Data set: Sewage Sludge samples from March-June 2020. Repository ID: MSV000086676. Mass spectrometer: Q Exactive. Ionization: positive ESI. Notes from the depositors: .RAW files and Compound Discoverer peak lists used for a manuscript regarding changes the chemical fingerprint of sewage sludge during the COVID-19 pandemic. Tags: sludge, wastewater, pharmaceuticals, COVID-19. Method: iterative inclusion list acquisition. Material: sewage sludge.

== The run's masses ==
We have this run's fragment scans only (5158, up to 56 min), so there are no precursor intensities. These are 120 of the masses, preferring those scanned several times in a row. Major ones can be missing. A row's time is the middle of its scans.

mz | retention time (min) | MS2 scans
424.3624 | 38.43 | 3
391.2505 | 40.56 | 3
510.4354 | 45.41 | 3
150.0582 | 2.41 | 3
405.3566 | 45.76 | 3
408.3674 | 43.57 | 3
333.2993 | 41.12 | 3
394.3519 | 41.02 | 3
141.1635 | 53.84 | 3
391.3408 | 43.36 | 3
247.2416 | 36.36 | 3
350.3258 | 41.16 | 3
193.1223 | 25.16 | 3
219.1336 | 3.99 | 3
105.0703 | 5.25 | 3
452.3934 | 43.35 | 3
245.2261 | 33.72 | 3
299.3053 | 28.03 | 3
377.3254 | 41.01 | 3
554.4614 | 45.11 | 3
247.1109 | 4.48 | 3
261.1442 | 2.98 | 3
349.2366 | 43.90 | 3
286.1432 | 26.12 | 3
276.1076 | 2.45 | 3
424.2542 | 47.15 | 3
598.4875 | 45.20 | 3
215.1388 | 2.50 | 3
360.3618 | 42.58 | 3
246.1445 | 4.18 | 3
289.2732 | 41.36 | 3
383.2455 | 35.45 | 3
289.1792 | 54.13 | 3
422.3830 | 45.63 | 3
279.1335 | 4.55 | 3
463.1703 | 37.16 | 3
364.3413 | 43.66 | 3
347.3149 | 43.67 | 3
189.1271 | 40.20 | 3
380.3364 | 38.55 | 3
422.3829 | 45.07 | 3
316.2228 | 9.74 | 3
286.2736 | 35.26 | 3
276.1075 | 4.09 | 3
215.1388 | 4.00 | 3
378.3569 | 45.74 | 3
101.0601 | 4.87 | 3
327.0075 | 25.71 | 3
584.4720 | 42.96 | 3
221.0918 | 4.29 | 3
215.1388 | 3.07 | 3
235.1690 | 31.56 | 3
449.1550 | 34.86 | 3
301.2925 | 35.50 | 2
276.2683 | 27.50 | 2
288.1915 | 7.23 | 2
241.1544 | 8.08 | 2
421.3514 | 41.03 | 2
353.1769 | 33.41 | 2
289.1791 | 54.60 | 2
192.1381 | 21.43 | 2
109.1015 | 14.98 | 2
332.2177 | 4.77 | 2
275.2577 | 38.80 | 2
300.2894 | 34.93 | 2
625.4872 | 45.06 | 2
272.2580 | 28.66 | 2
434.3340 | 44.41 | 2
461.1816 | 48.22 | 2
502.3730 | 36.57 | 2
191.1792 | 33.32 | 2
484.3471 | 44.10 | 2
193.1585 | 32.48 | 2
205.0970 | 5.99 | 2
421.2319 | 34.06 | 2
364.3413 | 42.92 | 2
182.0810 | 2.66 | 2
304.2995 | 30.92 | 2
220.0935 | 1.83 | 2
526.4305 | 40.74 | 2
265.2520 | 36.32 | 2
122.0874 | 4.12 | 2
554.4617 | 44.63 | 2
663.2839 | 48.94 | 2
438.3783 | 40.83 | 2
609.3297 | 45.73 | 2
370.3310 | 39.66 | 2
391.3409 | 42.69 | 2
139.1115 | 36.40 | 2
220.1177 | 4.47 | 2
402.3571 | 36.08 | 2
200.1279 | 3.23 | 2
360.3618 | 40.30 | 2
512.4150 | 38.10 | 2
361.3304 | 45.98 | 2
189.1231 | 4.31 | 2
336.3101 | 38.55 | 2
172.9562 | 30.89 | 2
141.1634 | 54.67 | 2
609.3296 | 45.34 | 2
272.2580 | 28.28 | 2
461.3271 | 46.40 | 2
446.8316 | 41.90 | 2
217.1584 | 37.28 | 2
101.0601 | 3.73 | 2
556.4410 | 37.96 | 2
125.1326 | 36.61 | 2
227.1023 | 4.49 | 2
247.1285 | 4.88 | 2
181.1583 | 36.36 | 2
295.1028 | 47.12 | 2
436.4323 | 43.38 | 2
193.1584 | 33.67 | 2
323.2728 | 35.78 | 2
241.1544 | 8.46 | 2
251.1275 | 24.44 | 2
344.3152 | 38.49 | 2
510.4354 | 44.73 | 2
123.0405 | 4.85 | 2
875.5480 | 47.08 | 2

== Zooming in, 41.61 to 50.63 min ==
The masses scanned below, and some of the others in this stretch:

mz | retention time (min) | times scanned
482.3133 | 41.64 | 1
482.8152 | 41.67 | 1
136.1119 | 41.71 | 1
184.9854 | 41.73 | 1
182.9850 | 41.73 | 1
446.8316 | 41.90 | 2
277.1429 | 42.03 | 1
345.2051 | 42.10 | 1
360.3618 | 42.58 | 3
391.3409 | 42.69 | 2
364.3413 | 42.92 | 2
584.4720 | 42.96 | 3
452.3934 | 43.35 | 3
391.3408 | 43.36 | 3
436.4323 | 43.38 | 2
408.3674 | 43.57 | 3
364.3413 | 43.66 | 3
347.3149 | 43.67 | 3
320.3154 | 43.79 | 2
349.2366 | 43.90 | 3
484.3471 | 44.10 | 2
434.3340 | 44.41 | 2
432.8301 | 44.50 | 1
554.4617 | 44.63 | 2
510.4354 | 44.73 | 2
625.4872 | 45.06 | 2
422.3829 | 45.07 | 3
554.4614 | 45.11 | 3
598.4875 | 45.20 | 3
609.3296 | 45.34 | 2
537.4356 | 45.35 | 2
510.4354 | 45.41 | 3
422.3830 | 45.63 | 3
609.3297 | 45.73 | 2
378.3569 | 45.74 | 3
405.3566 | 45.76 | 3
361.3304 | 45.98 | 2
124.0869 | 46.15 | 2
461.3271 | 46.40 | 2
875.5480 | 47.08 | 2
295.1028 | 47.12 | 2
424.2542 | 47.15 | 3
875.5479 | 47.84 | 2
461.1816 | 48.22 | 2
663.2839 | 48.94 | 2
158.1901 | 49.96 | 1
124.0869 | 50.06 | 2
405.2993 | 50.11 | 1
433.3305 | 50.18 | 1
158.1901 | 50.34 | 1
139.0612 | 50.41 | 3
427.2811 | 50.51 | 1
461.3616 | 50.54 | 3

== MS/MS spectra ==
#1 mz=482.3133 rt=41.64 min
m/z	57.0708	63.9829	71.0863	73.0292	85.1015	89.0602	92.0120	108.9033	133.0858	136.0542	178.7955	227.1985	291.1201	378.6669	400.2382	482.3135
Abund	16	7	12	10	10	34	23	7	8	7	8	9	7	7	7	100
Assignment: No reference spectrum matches. No formula scored well. Small ions: 89.0602 C4H9O2+, 85.1015 C6H13+.

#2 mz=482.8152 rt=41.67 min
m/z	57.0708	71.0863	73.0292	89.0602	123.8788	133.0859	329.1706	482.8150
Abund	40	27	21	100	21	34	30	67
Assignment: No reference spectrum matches. No formula scored well. Small ions: 133.0859 C6H13O3+, 89.0602 C4H9O2+.

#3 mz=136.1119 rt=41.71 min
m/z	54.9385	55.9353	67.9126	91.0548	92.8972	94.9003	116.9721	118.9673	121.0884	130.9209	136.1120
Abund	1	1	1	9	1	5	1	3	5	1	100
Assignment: Composition C9H14N+; not identified further.
Annotated peaks: m/z 136.1120 precursor | m/z 121.0884 C8H11N+• | m/z 91.0548 C7H7+

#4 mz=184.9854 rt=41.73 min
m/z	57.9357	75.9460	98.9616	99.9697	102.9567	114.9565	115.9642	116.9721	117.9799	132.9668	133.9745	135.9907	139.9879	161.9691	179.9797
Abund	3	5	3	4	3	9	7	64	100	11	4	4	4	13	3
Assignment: Reads as inorganic or metal-containing ion.

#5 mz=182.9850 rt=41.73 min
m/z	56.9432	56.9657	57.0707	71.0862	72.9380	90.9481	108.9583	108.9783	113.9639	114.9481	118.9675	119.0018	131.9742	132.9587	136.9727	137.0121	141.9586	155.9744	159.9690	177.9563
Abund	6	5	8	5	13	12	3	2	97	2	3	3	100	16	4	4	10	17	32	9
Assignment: Reads as inorganic or metal-containing ion.

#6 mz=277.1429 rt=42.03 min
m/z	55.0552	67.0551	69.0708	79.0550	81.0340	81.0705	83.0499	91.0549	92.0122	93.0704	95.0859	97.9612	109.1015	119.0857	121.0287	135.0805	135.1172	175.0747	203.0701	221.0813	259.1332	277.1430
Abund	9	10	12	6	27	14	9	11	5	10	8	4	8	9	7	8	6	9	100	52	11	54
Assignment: Composition C16H21O4+; not identified further.
Annotated peaks: m/z 277.1430 precursor | m/z 259.1332 C16H19O3+ | m/z 221.0813 C12H13O4+ | m/z 203.0701 C12H11O3+ | m/z 135.1172 C10H15+ | m/z 135.0805 C9H11O+ | m/z 121.0287 C7H5O2+ | m/z 119.0857 C9H11+ | m/z 109.1015 C8H13+ | m/z 95.0859 C7H11+ | m/z 93.0704 C7H9+ | m/z 91.0549 C7H7+ | m/z 83.0499 C5H7O+ | m/z 81.0705 C6H9+ | m/z 81.0340 C5H5O+ | m/z 79.0550 C6H7+ | m/z 69.0708 C5H9+ | m/z 67.0551 C5H7+ | m/z 55.0552 C4H7+

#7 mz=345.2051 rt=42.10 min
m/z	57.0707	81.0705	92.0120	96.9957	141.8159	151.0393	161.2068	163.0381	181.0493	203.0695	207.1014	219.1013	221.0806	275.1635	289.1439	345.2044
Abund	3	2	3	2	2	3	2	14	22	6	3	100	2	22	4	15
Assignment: Composition C21H29O4+; not identified further.
Annotated peaks: m/z 345.2044 precursor | m/z 219.1013 C13H15O3+ | m/z 181.0493 C9H9O4+

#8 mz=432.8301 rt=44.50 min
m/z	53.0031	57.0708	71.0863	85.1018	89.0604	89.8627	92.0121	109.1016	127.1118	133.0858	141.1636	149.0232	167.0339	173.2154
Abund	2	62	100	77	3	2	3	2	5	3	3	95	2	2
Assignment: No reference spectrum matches. No formula scored well. Small ions: 127.1118 C8H15O+, 85.1018 C6H13+.

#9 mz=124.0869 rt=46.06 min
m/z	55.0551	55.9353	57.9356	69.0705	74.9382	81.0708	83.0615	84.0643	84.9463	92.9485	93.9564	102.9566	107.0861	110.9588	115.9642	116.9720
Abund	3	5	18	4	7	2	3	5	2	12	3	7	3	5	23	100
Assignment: Reads as inorganic or metal-containing ion.

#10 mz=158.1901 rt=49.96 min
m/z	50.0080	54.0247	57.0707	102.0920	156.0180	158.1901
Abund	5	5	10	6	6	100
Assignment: Composition C10H24N+; not identified further.

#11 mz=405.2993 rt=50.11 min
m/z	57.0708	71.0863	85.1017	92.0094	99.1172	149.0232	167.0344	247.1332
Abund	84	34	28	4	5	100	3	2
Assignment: C25H41O4+; most likely C25H40O4 as [M+H]+. No structure assigned. Likely class: Benzene and substituted derivatives.
Annotated peaks: m/z 149.0232 C8H5O3+ | m/z 99.1172 C7H15+ | m/z 85.1017 C6H13+ | m/z 71.0863 C5H11+ | m/z 57.0708 C4H9+
Candidates for C25H40O4 [M+H]+, with the chance of each: 0.20 1-O-heptyl 2-O-(8-methylnonyl) benzene-1,2-dicarboxylate, CCCCCCCOC(=O)c1ccccc1C(=O)OCCCCCCCC(C)C | 0.10 CC(C)CCCCCCCOC(=O)c1ccccc1C(=O)OCCCCC(C)C (in silico) | 0.05 CC(C)CCCCCCOC(=O)c1ccccc1C(=O)OCCCCCC(C)C | 0.04 CCCCCCCCCCOC(=O)c1ccccc1C(=O)OC(C(C)C)C(C)C | 0.61 other

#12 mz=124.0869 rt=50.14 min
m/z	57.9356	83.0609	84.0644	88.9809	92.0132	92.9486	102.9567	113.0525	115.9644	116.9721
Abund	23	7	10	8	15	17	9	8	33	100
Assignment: Reads as inorganic or metal-containing ion.

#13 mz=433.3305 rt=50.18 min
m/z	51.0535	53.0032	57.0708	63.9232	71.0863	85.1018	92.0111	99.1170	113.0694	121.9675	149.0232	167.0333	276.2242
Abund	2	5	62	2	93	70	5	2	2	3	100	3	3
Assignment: C27H45O4+; most likely C27H44O4 as [M+H]+. No structure assigned. Likely class: Benzene and substituted derivatives.
Annotated peaks: m/z 149.0232 C8H5O3+ | m/z 85.1018 C6H13+ | m/z 71.0863 C5H11+ | m/z 57.0708 C4H9+ | m/z 53.0032 C3HO+
Candidates for C27H44O4 [M+H]+, with the chance of each: 0.14 CC(C)CCCCCCCOC(=O)c1ccccc1C(=O)OCCCCCCC(C)C | 0.09 2-O-decyl 1-O-nonyl benzene-1,2-dicarboxylate, CCCCCCCCCCOC(=O)c1ccccc1C(=O)OCCCCCCCCC | 0.77 other

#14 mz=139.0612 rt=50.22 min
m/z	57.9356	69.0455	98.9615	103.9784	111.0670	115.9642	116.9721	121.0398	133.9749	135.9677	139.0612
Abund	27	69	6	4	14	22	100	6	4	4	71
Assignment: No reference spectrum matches. No formula scored well. Precursor loses CO to 111.0670. Small ions: 111.0670 C4H7N4+.

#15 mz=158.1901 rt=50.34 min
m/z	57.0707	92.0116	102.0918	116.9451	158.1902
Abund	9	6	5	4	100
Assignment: Composition C10H24N+; not identified further.

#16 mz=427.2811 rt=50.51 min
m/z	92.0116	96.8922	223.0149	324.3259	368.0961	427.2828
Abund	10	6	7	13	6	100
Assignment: Composition C25H40NaO4+; not identified further. This ion alone may not settle the call.

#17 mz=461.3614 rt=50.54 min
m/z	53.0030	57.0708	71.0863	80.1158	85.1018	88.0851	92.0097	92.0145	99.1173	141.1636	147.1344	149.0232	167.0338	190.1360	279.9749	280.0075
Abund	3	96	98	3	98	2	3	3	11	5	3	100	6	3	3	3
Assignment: Tentatively CC(C)CCCCCCCCOC(=O)c1ccccc1C(=O)OCCCCCCCC(C)C or a related isomer (C29H48O4, [M+H]+). Likely class: Benzene and substituted derivatives.
Annotated peaks: m/z 167.0338 C8H7O4+ | m/z 149.0232 C8H5O3+ | m/z 141.1636 C10H21+ | m/z 99.1173 C7H15+ | m/z 85.1018 C6H13+ | m/z 71.0863 C5H11+ | m/z 57.0708 C4H9+
Candidates for C29H48O4 [M+H]+, with the chance of each: 0.16 CC(C)CCCCCCCCOC(=O)c1ccccc1C(=O)OCCCCCCCC(C)C | 0.08 1-O-decyl 2-O-undecyl benzene-1,2-dicarboxylate, CCCCCCCCCCCOC(=O)c1ccccc1C(=O)OCCCCCCCCCC | 0.05 CC(C)CCCCCCCCCCOC(=O)c1ccccc1C(=O)OCCCCCC(C)C | 0.04 1-O-decyl 2-O-(9-methyldecyl) benzene-1,2-dicarboxylate, CCCCCCCCCCOC(=O)c1ccccc1C(=O)OCCCCCCCCC(C)C | 0.03 2-O-(8-methylnonyl) 1-O-undecyl benzene-1,2-dicarboxylate, CCCCCCCCCCCOC(=O)c1ccccc1C(=O)OCCCCCCCC(C)C | 0.64 other

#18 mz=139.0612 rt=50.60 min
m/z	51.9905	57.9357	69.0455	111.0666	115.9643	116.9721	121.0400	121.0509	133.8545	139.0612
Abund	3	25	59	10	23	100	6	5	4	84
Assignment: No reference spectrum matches. No formula scored well. Small ions: 121.0509 C5H5N4+, 111.0666 C4H7N4+.

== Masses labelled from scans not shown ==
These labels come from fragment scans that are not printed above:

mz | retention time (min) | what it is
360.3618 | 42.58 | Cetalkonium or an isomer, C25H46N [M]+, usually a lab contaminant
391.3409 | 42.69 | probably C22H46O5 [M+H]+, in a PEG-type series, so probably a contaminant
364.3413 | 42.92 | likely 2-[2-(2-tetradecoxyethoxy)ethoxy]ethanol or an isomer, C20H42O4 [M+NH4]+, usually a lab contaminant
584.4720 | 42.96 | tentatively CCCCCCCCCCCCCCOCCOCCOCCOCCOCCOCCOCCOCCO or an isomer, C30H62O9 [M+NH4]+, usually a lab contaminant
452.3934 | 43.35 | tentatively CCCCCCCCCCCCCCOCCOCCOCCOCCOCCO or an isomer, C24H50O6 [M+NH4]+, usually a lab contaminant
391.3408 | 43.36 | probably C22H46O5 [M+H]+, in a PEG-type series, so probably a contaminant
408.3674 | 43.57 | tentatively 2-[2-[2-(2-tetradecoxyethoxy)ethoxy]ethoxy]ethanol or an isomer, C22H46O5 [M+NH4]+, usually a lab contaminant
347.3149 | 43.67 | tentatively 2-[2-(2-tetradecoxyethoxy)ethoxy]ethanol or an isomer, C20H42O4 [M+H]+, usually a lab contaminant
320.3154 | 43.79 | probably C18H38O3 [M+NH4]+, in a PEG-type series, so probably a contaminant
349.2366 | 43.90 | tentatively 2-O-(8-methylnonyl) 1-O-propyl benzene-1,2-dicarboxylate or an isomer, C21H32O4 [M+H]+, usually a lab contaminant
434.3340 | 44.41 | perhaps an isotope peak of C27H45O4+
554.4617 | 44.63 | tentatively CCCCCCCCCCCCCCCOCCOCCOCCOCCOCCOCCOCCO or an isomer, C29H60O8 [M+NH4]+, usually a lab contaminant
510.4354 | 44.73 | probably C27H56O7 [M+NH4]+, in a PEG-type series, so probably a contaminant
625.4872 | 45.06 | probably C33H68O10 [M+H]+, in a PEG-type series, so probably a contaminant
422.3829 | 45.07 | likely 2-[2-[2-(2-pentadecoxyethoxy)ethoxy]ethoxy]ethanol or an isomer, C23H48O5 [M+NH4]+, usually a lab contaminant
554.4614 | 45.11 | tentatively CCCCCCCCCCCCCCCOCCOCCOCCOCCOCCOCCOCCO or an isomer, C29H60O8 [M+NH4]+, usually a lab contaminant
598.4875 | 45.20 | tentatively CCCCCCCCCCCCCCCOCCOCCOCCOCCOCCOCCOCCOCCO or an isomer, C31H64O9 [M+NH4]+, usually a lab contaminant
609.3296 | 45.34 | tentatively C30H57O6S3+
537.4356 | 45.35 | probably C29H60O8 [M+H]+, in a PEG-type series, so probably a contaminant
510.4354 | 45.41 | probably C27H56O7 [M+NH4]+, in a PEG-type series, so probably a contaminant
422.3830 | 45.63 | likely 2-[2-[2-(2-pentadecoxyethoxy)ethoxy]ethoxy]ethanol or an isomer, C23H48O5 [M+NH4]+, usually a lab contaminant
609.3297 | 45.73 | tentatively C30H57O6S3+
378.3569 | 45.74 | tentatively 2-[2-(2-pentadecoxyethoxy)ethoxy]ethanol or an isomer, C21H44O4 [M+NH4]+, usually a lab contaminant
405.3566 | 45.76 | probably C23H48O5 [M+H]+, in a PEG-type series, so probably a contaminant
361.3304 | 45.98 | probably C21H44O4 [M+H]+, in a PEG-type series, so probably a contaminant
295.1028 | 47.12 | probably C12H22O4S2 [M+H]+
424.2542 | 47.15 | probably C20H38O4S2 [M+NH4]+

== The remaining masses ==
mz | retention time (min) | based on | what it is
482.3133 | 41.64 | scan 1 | unlabelled
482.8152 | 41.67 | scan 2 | unlabelled
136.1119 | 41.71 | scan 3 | C9H14N+
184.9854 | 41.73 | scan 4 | probably an inorganic or metal-containing ion
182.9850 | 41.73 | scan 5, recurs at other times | probably an inorganic or metal-containing ion (perhaps background, or a peak's tail)
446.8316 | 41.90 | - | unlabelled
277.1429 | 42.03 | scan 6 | C16H21O4+
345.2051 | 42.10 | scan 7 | C21H29O4+
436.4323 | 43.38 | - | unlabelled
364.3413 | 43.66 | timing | probably [M+NH4]+ of the molecule that gives 347.3149 (tentatively 2-[2-(2-tetradecoxyethoxy)ethoxy]ethanol or an isomer), usually a lab contaminant
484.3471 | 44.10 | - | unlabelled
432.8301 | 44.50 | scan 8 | unlabelled
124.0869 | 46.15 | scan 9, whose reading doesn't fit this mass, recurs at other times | unlabelled (perhaps background, or a peak's tail)
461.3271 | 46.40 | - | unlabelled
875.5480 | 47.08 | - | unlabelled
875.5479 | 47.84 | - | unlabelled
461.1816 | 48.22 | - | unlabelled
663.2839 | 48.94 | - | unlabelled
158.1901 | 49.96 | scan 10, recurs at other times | probably C10H24N+ (perhaps background, or a peak's tail)
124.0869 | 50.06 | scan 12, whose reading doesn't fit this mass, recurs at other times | unlabelled (perhaps background, or a peak's tail)
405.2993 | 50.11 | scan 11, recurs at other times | probably C25H40O4 [M+H]+ (perhaps background, or a peak's tail)
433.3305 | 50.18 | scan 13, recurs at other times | probably C27H44O4 [M+H]+ (perhaps background, or a peak's tail)
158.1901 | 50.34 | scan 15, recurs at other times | probably C10H24N+ (perhaps background, or a peak's tail)
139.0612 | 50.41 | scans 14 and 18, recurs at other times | unlabelled (perhaps background, or a peak's tail)
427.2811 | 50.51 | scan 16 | probably C25H40NaO4+
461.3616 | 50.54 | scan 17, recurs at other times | tentatively CC(C)CCCCCCCCOC(=O)c1ccccc1C(=O)OCCCCCCCC(C)C or an isomer, C29H48O4 [M+H]+, usually a lab contaminant (perhaps background, or a peak's tail)

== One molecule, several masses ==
- At 43.67 min, 2 masses probably come from one molecule, tentatively 2-[2-(2-tetradecoxyethoxy)ethoxy]ethanol or an isomer (C20H42O4), usually a lab contaminant: 347.3149 [M+H]+ and 364.3413 [M+NH4]+.